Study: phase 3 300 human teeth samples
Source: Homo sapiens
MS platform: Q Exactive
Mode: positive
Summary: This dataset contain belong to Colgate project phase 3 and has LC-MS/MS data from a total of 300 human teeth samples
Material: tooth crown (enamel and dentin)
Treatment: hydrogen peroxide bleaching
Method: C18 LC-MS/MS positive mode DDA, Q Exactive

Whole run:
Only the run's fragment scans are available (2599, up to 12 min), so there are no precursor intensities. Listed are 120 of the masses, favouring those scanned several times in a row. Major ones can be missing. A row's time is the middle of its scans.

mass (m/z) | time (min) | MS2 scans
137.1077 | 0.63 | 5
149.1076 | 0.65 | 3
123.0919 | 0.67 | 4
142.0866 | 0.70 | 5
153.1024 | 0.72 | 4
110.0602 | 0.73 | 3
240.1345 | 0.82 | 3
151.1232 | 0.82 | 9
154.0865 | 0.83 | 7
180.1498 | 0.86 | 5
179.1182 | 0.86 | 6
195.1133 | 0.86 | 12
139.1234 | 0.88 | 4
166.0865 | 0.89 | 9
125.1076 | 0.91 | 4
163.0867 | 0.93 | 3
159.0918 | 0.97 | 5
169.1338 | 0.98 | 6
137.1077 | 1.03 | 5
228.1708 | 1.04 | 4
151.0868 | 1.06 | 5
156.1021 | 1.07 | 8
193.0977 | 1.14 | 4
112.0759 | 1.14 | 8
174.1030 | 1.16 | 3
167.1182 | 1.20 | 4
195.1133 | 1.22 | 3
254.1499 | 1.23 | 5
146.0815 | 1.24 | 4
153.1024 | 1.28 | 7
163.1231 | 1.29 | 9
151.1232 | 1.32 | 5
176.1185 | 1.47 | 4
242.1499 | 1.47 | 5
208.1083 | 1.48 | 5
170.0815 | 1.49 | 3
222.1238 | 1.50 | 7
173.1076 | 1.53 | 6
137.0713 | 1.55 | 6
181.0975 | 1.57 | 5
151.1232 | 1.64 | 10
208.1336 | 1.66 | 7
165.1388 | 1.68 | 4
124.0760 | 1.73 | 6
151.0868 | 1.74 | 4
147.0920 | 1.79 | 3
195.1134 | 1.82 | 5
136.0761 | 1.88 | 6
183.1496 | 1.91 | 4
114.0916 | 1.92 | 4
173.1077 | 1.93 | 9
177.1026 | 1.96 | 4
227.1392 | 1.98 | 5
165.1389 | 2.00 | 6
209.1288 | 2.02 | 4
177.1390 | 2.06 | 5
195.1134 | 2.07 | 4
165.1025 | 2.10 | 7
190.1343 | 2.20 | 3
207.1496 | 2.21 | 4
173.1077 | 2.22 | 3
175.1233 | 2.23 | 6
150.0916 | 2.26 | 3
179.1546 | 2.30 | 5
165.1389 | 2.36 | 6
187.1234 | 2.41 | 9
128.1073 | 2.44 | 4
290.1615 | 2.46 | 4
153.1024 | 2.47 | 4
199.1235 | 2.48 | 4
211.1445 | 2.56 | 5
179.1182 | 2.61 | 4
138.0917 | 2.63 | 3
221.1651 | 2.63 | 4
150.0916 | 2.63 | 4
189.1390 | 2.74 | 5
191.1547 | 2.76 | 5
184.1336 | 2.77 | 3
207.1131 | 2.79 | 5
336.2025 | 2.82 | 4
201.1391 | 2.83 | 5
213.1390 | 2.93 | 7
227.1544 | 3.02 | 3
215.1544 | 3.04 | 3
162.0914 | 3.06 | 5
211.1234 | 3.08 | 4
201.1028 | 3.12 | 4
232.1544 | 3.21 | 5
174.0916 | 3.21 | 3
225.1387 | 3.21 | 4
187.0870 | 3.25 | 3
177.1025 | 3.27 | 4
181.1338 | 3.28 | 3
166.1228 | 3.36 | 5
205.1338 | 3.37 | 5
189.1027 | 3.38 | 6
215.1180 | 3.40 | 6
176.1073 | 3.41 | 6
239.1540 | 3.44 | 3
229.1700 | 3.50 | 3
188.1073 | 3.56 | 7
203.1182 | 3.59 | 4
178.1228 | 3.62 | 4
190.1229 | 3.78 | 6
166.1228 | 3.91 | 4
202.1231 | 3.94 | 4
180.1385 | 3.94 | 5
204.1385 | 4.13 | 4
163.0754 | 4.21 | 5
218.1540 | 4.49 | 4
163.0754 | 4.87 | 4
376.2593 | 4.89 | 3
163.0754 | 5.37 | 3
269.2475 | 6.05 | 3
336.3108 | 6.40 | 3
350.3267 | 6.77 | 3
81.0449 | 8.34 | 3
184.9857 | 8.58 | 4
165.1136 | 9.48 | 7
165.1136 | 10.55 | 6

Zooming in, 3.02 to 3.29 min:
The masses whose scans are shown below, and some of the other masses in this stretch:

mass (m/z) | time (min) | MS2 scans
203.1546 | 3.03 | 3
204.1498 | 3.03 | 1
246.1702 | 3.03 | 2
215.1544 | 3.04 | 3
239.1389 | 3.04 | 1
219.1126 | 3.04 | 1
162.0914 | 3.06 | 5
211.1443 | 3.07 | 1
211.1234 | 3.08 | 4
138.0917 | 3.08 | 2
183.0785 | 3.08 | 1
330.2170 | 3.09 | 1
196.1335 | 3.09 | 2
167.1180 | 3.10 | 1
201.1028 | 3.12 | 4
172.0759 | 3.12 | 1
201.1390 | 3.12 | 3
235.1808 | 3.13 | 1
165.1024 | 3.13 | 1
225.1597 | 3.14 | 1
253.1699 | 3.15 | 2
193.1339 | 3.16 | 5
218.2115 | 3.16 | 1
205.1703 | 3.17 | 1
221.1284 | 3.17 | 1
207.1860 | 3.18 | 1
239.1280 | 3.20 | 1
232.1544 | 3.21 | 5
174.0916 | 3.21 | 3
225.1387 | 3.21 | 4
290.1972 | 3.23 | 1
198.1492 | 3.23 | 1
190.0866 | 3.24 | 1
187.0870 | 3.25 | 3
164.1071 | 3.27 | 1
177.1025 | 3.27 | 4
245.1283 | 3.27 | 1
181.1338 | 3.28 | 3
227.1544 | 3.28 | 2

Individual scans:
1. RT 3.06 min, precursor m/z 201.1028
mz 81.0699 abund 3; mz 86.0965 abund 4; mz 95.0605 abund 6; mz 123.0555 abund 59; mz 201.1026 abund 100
Likely formula C12H12N2O ([M+H]+, ion C12H13N2O+).
Peaks:
- 81.0699 = C6H9+
- 95.0605 = C5H7N2+
- 123.0555 = C6H7N2O+
- 201.1026 = C12H13N2O+ precursor

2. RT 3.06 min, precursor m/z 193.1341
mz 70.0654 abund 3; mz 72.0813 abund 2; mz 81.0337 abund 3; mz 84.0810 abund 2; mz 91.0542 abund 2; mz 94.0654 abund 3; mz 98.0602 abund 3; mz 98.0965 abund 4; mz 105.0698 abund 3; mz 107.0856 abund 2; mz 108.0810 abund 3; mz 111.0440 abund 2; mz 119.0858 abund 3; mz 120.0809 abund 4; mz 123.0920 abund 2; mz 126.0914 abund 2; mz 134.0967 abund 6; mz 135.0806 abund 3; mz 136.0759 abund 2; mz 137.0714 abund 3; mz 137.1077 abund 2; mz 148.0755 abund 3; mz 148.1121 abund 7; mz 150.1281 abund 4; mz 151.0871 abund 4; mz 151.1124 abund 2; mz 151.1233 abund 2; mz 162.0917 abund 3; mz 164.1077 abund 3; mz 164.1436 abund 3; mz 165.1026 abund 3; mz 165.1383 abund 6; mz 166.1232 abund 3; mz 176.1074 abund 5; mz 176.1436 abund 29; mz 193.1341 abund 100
Composition C11H17N2O+; not identified further. A better scan would help confirm this.
Peaks:
- 70.0654 = C4H8N+
- 72.0813 = C4H10N+
- 81.0337 = C5H5O+
- 84.0810 = C5H10N+
- 91.0542 = C7H7+
- 94.0654 = C6H8N+
- 98.0602 = C5H8NO+
- 98.0965 = C6H12N+
- 105.0698 = C8H9+
- 107.0856 = C8H11+
- 108.0810 = C7H10N+
- 119.0858 = C9H11+
- 120.0809 = C8H10N+
- 123.0920 = C7H11N2+
- 126.0914 = C7H12NO+
- 134.0967 = C9H12N+
- 135.0806 = C9H11O+
- 136.0759 = C8H10NO+
- 137.0714 = C7H9N2O+
- 137.1077 = C8H13N2+
- 148.0755 = C9H10NO+
- 148.1121 = C10H14N+
- 150.1281 = C10H16N+
- 151.0871 = C8H11N2O+
- 151.1124 = C10H15O+
- 151.1233 = C9H15N2+
- 162.0917 = C10H12NO+
- 164.1077 = C10H14NO+
- 165.1026 = C9H13N2O+
- 165.1383 = C10H17N2+
- 166.1232 = C10H16NO+
- 176.1074 = C11H14NO+
- 193.1341 = C11H17N2O+ precursor

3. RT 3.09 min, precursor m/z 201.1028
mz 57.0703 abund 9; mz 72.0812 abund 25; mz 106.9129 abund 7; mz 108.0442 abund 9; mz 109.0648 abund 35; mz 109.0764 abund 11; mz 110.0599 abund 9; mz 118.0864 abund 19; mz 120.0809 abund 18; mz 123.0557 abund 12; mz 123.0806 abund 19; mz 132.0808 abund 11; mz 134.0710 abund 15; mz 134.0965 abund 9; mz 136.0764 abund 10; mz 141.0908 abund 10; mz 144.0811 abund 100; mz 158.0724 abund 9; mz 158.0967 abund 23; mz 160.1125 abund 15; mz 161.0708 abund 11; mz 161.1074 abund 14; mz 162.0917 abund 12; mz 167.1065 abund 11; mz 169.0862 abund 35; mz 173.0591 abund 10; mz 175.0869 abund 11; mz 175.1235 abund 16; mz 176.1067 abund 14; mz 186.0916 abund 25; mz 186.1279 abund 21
Likely formula C12H12N2O ([M+H]+, ion C12H13N2O+). A better scan would help confirm this.
Peaks:
- 57.0703 = C4H9+
- 108.0442 = C6H6NO+
- 109.0648 = C7H9O+
- 109.0764 = C6H9N2+
- 110.0599 = C6H8NO+
- 120.0809 = C8H10N+
- 123.0557 = C6H7N2O+
- 123.0806 = C8H11O+
- 132.0808 = C9H10N+
- 134.0965 = C9H12N+
- 136.0764 = C8H10NO+
- 144.0811 = C10H10N+
- 158.0967 = C11H12N+
- 161.0708 = C9H9N2O+
- 162.0917 = C10H12NO+
- 175.0869 = C10H11N2O+

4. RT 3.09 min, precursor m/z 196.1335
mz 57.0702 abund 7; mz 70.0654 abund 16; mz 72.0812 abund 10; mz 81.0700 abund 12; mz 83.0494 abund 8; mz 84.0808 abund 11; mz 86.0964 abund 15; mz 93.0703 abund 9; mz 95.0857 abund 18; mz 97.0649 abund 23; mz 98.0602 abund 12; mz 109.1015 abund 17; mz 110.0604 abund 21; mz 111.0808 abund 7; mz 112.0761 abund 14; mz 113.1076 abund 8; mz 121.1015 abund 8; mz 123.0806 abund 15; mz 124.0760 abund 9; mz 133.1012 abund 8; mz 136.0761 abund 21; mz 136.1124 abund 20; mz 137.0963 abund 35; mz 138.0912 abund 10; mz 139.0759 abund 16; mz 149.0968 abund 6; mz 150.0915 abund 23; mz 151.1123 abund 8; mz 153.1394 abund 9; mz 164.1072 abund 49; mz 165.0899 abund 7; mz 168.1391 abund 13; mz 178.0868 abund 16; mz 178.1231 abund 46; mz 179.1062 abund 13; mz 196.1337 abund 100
Composition C11H18NO2+; not identified further.
Peaks:
- 57.0702 = C4H9+
- 70.0654 = C4H8N+
- 72.0812 = C4H10N+
- 81.0700 = C6H9+
- 83.0494 = C5H7O+
- 84.0808 = C5H10N+
- 86.0964 = C5H12N+
- 93.0703 = C7H9+
- 95.0857 = C7H11+
- 97.0649 = C6H9O+
- 98.0602 = C5H8NO+
- 109.1015 = C8H13+
- 110.0604 = C6H8NO+
- 111.0808 = C7H11O+
- 112.0761 = C6H10NO+
- 121.1015 = C9H13+
- 123.0806 = C8H11O+
- 124.0760 = C7H10NO+
- 133.1012 = C10H13+
- 136.0761 = C8H10NO+
- 136.1124 = C9H14N+
- 137.0963 = C9H13O+
- 138.0912 = C8H12NO+
- 139.0759 = C8H11O2+
- 149.0968 = C10H13O+
- 150.0915 = C9H12NO+
- 151.1123 = C10H15O+
- 164.1072 = C10H14NO+
- 168.1391 = C10H18NO+
- 178.1231 = C11H16NO+
- 179.1062 = C11H15O2+
- 196.1337 = C11H18NO2+ precursor

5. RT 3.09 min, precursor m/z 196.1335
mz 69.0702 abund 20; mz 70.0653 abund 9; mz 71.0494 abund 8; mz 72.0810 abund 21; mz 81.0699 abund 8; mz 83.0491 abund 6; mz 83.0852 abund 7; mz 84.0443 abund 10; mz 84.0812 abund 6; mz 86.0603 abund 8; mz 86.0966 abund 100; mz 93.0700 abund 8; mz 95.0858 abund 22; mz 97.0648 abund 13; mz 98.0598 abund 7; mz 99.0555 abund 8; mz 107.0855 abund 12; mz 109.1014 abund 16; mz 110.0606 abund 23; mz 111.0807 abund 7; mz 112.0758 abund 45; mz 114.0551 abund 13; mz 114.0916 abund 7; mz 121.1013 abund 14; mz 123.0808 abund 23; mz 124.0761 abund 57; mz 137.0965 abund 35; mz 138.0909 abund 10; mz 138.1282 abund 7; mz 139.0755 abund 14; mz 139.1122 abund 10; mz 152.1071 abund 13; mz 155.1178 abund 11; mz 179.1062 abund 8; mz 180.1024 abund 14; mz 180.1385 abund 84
Tentative composition C11H18NO2+.
Peaks:
- 69.0702 = C5H9+
- 70.0653 = C4H8N+
- 71.0494 = C4H7O+
- 72.0810 = C4H10N+
- 81.0699 = C6H9+
- 83.0491 = C5H7O+
- 83.0852 = C6H11+
- 84.0443 = C4H6NO+
- 84.0812 = C5H10N+
- 86.0603 = C4H8NO+
- 86.0966 = C5H12N+
- 93.0700 = C7H9+
- 95.0858 = C7H11+
- 97.0648 = C6H9O+
- 98.0598 = C5H8NO+
- 107.0855 = C8H11+
- 109.1014 = C8H13+
- 110.0606 = C6H8NO+
- 111.0807 = C7H11O+
- 112.0758 = C6H10NO+
- 114.0551 = C5H8NO2+
- 114.0916 = C6H12NO+
- 121.1013 = C9H13+
- 123.0808 = C8H11O+
- 124.0761 = C7H10NO+
- 137.0965 = C9H13O+
- 138.0909 = C8H12NO+
- 138.1282 = C9H16N+
- 139.0755 = C8H11O2+
- 139.1122 = C9H15O+
- 152.1071 = C9H14NO+
- 179.1062 = C11H15O2+
- 180.1024 = C10H14NO2+

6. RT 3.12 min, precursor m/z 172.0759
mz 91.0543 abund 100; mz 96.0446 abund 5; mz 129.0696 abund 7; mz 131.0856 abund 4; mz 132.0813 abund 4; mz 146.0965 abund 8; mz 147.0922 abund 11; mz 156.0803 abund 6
Composition C11H10NO+; not identified further.
Peaks:
- 91.0543 = C7H7+
- 96.0446 = C5H6NO+
- 129.0696 = C10H9+

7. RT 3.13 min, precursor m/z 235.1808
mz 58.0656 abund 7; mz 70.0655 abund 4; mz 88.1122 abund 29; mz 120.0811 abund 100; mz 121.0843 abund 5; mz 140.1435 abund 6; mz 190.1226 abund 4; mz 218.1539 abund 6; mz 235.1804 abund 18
Composition C14H23N2O+; not identified further. Likely class: Carboxylic acids and derivatives.
Peaks:
- 58.0656 = C3H8N+
- 70.0655 = C4H8N+
- 88.1122 = C5H14N+
- 120.0811 = C8H10N+
- 140.1435 = C9H18N+
- 190.1226 = C12H16NO+
- 218.1539 = C14H20NO+
- 235.1804 = C14H23N2O+ precursor

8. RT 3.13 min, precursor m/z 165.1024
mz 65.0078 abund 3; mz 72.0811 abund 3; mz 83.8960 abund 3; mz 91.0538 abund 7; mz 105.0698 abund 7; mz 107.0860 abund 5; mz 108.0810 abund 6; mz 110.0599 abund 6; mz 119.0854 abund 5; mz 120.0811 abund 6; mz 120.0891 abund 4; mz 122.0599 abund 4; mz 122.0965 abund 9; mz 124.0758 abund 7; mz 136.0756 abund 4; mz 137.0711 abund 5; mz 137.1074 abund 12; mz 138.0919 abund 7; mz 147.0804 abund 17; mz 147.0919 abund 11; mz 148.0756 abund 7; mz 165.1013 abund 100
Composition C9H13N2O+; not identified further.
Peaks:
- 72.0811 = C4H10N+
- 91.0538 = C7H7+
- 105.0698 = C8H9+
- 107.0860 = C8H11+
- 108.0810 = C7H10N+
- 110.0599 = C6H8NO+
- 120.0811 = C8H10N+
- 122.0599 = C7H8NO+
- 122.0965 = C8H12N+
- 124.0758 = C7H10NO+
- 136.0756 = C8H10NO+
- 137.0711 = C7H9N2O+
- 137.1074 = C8H13N2+
- 138.0919 = C8H12NO+
- 147.0919 = C9H11N2+
- 148.0756 = C9H10NO+
- 165.1013 = C9H13N2O+ precursor

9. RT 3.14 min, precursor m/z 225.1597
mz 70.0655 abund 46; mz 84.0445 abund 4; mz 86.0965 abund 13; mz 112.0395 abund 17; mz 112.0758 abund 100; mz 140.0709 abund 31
Composition C12H21N2O2+; not identified further.
Peaks:
- 70.0655 = C4H8N+
- 84.0445 = C4H6NO+
- 86.0965 = C5H12N+
- 112.0395 = C5H6NO2+
- 112.0758 = C6H10NO+
- 140.0709 = C7H10NO2+

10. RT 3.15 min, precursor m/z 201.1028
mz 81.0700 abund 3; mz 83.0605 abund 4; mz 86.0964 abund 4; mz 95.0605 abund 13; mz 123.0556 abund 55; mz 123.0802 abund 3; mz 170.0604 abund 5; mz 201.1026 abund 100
Composition C12H13N2O+; not identified further.
Peaks:
- 81.0700 = C6H9+
- 83.0605 = C4H7N2+
- 95.0605 = C5H7N2+
- 123.0556 = C6H7N2O+
- 123.0802 = C8H11O+
- 170.0604 = C11H8NO+
- 201.1026 = C12H13N2O+ precursor

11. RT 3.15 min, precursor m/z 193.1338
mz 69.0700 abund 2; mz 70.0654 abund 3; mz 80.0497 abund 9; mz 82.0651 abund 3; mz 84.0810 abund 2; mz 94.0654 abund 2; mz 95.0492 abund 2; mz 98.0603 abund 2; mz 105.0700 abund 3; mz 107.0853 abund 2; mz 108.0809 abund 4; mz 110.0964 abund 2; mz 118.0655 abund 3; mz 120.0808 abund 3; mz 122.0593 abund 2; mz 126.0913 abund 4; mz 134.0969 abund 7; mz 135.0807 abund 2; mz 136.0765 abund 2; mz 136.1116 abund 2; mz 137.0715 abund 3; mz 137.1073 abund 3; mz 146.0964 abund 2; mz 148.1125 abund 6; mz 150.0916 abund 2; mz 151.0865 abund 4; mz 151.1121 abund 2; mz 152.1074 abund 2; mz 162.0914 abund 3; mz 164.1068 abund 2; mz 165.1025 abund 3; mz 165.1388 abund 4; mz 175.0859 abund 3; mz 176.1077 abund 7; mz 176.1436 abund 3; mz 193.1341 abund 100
Composition C11H17N2O+; not identified further.
Peaks:
- 69.0700 = C5H9+
- 70.0654 = C4H8N+
- 80.0497 = C5H6N+
- 82.0651 = C5H8N+
- 84.0810 = C5H10N+
- 94.0654 = C6H8N+
- 95.0492 = C6H7O+
- 98.0603 = C5H8NO+
- 105.0700 = C8H9+
- 107.0853 = C8H11+
- 108.0809 = C7H10N+
- 110.0964 = C7H12N+
- 118.0655 = C8H8N+
- 120.0808 = C8H10N+
- 122.0593 = C7H8NO+
- 126.0913 = C7H12NO+
- 134.0969 = C9H12N+
- 135.0807 = C9H11O+
- 136.0765 = C8H10NO+
- 136.1116 = C9H14N+
- 137.0715 = C7H9N2O+
- 137.1073 = C8H13N2+
- 146.0964 = C10H12N+
- 148.1125 = C10H14N+
- 150.0916 = C9H12NO+
- 151.0865 = C8H11N2O+
- 151.1121 = C10H15O+
- 152.1074 = C9H14NO+
- 162.0914 = C10H12NO+
- 164.1068 = C10H14NO+
- 165.1025 = C9H13N2O+
- 165.1388 = C10H17N2+
- 176.1077 = C11H14NO+
- 193.1341 = C11H17N2O+ precursor

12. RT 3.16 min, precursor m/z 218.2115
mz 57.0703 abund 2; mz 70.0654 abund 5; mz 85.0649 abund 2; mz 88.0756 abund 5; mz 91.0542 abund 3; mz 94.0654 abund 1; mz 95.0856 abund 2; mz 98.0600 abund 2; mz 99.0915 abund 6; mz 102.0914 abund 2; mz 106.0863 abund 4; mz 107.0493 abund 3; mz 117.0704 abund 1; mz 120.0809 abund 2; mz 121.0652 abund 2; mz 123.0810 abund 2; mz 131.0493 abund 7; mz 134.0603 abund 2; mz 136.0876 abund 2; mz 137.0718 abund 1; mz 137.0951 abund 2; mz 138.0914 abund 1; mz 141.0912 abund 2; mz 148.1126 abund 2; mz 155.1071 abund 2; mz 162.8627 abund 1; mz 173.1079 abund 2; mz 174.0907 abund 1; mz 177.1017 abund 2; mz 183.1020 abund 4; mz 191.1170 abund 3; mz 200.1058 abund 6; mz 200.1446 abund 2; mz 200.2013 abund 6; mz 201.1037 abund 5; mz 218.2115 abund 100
Composition C12H28NO2+; not identified further.

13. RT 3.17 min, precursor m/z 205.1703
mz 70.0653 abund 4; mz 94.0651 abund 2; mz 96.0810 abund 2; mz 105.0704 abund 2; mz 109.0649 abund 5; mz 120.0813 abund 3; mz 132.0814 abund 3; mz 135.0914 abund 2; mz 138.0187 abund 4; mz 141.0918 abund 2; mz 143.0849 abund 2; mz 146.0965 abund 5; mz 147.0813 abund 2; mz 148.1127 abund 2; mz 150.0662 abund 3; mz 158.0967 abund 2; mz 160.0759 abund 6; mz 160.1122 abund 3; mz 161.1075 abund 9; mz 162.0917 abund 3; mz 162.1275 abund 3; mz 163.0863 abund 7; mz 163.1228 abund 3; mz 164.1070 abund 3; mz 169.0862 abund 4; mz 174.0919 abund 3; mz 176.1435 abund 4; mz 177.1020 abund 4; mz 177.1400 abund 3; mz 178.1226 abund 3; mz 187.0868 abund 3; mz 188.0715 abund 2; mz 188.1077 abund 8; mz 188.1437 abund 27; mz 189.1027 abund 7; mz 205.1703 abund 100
Likely formula C13H20N2 ([M+H]+, ion C13H21N2+).
Peaks:
- 70.0653 = C4H8N+
- 94.0651 = C6H8N+
- 96.0810 = C6H10N+
- 105.0704 = C8H9+
- 120.0813 = C8H10N+
- 132.0814 = C9H10N+
- 135.0914 = C8H11N2+
- 146.0965 = C10H12N+
- 148.1127 = C10H14N+
- 160.1122 = C11H14N+
- 161.1075 = C10H13N2+
- 162.1275 = C11H16N+
- 163.1228 = C10H15N2+
- 176.1435 = C12H18N+
- 177.1400 = C11H17N2+
- 188.1437 = C13H18N+
- 205.1703 = C13H21N2+ precursor

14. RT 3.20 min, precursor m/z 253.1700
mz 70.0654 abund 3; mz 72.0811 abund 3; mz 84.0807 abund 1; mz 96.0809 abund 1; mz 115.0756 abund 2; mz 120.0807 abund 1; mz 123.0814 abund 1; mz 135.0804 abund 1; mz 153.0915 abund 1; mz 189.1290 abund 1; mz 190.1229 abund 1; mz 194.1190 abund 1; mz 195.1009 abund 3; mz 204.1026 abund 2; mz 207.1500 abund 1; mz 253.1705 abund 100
Tentative composition C17H21N2+.

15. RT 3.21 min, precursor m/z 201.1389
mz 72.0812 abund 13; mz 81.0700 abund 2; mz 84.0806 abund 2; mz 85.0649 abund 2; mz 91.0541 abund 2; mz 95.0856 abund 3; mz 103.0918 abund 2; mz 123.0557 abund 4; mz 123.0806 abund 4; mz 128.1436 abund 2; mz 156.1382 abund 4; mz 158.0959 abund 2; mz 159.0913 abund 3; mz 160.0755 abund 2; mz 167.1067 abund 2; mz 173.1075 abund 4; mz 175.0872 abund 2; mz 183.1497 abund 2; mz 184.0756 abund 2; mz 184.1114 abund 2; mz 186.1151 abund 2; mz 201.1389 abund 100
Tentative composition C13H17N2+.
Peaks:
- 72.0812 = C4H10N+
- 81.0700 = C6H9+
- 84.0806 = C5H10N+
- 91.0541 = C7H7+
- 95.0856 = C7H11+
- 158.0959 = C11H12N+
- 159.0913 = C10H11N2+
- 173.1075 = C11H13N2+
- 186.1151 = C12H14N2+•
- 201.1389 = C13H17N2+ precursor

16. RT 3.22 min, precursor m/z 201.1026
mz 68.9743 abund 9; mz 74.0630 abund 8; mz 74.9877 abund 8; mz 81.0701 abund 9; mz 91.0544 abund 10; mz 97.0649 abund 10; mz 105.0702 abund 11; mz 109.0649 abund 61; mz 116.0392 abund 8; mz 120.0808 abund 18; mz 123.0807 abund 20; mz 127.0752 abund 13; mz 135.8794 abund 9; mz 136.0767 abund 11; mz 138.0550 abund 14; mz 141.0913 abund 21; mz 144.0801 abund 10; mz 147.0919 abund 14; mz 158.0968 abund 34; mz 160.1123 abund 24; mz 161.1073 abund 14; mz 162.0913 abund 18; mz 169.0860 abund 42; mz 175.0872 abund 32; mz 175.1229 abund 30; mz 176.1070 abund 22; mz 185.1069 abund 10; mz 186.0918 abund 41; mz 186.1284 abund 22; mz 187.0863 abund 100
Tentative composition C12H13N2O+.
Peaks:
- 81.0701 = C6H9+
- 91.0544 = C7H7+
- 97.0649 = C6H9O+
- 105.0702 = C8H9+
- 109.0649 = C7H9O+
- 120.0808 = C8H10N+
- 123.0807 = C8H11O+
- 136.0767 = C8H10NO+
- 147.0919 = C9H11N2+
- 158.0968 = C11H12N+
- 162.0913 = C10H12NO+
- 175.0872 = C10H11N2O+
- 187.0863 = C11H11N2O+

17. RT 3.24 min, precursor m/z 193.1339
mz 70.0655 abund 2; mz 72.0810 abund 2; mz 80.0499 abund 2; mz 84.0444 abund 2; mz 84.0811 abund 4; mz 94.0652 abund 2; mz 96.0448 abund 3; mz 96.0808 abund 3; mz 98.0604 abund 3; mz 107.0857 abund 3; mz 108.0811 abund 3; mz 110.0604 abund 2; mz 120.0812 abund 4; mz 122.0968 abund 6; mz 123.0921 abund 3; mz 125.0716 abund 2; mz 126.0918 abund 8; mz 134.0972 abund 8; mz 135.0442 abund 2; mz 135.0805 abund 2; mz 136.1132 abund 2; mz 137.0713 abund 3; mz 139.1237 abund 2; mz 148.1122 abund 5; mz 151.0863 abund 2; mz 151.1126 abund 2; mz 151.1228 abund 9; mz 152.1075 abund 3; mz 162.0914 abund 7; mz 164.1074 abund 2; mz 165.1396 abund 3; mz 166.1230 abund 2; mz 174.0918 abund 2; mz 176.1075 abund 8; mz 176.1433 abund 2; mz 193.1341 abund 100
Tentative composition C11H17N2O+.
Peaks:
- 70.0655 = C4H8N+
- 72.0810 = C4H10N+
- 80.0499 = C5H6N+
- 84.0444 = C4H6NO+
- 84.0811 = C5H10N+
- 94.0652 = C6H8N+
- 96.0448 = C5H6NO+
- 96.0808 = C6H10N+
- 98.0604 = C5H8NO+
- 107.0857 = C8H11+
- 108.0811 = C7H10N+
- 110.0604 = C6H8NO+
- 120.0812 = C8H10N+
- 122.0968 = C8H12N+
- 123.0921 = C7H11N2+
- 125.0716 = C6H9N2O+
- 126.0918 = C7H12NO+
- 134.0972 = C9H12N+
- 135.0805 = C9H11O+
- 136.1132 = C9H14N+
- 137.0713 = C7H9N2O+
- 139.1237 = C8H15N2+
- 148.1122 = C10H14N+
- 151.0863 = C8H11N2O+
- 151.1126 = C10H15O+
- 151.1228 = C9H15N2+
- 152.1075 = C9H14NO+
- 162.0914 = C10H12NO+
- 164.1074 = C10H14NO+
- 165.1396 = C10H17N2+
- 166.1230 = C10H16NO+
- 176.1075 = C11H14NO+
- 193.1341 = C11H17N2O+ precursor

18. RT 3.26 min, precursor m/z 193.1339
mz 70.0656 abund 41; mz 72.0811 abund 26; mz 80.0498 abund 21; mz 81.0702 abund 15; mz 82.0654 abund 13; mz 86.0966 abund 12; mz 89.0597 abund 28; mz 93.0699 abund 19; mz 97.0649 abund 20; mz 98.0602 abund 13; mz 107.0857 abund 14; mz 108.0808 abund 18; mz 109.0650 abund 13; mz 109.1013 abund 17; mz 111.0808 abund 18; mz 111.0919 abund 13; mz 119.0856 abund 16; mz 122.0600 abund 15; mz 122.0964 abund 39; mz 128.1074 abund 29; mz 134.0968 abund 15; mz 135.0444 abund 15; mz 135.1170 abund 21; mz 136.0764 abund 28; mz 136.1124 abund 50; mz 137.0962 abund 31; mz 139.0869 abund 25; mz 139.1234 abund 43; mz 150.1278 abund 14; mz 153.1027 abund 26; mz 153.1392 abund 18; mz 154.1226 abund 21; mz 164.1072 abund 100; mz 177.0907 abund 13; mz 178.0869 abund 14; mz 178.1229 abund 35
Tentative composition C11H17N2O+.
Peaks:
- 70.0656 = C4H8N+
- 72.0811 = C4H10N+
- 80.0498 = C5H6N+
- 81.0702 = C6H9+
- 82.0654 = C5H8N+
- 86.0966 = C5H12N+
- 93.0699 = C7H9+
- 97.0649 = C6H9O+
- 98.0602 = C5H8NO+
- 107.0857 = C8H11+
- 108.0808 = C7H10N+
- 109.0650 = C7H9O+
- 109.1013 = C8H13+
- 111.0808 = C7H11O+
- 111.0919 = C6H11N2+
- 119.0856 = C9H11+
- 122.0600 = C7H8NO+
- 122.0964 = C8H12N+
- 128.1074 = C7H14NO+
- 134.0968 = C9H12N+
- 135.1170 = C10H15+
- 136.0764 = C8H10NO+
- 136.1124 = C9H14N+
- 137.0962 = C9H13O+
- 139.0869 = C7H11N2O+
- 139.1234 = C8H15N2+
- 150.1278 = C10H16N+
- 153.1027 = C8H13N2O+
- 154.1226 = C9H16NO+
- 164.1072 = C10H14NO+

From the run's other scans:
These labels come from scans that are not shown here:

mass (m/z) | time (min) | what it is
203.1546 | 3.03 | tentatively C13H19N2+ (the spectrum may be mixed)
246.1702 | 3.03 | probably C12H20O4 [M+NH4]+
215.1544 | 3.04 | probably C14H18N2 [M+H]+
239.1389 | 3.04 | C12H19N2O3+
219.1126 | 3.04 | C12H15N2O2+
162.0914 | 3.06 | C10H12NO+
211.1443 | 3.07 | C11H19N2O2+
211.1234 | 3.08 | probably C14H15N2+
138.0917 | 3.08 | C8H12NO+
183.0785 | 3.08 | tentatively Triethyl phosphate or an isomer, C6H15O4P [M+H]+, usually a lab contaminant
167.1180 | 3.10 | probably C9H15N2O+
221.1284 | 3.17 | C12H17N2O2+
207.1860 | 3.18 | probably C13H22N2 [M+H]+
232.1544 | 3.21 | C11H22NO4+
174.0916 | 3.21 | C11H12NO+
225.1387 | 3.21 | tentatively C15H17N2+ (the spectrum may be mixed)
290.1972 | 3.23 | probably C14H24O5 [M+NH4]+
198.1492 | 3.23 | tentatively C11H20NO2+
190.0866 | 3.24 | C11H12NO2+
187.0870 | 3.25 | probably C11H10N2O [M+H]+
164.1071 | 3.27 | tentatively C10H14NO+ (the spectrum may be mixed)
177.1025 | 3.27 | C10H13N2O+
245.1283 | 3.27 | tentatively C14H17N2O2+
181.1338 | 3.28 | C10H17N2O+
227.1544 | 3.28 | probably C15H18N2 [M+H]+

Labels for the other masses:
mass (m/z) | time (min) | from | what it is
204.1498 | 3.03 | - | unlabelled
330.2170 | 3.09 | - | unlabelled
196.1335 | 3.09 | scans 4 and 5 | C11H18NO2+
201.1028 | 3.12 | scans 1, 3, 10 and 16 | probably C12H12N2O [M+H]+
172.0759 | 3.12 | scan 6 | C11H10NO+
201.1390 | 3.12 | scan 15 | tentatively C13H17N2+
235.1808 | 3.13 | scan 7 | C14H23N2O+
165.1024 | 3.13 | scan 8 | C9H13N2O+
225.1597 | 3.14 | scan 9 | C12H21N2O2+
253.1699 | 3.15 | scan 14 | tentatively C17H21N2+
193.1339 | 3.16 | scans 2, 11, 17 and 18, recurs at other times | probably C11H17N2O+ (perhaps background, or a peak's tail)
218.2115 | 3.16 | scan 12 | probably C12H28NO2+
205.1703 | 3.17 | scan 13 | probably C13H20N2 [M+H]+
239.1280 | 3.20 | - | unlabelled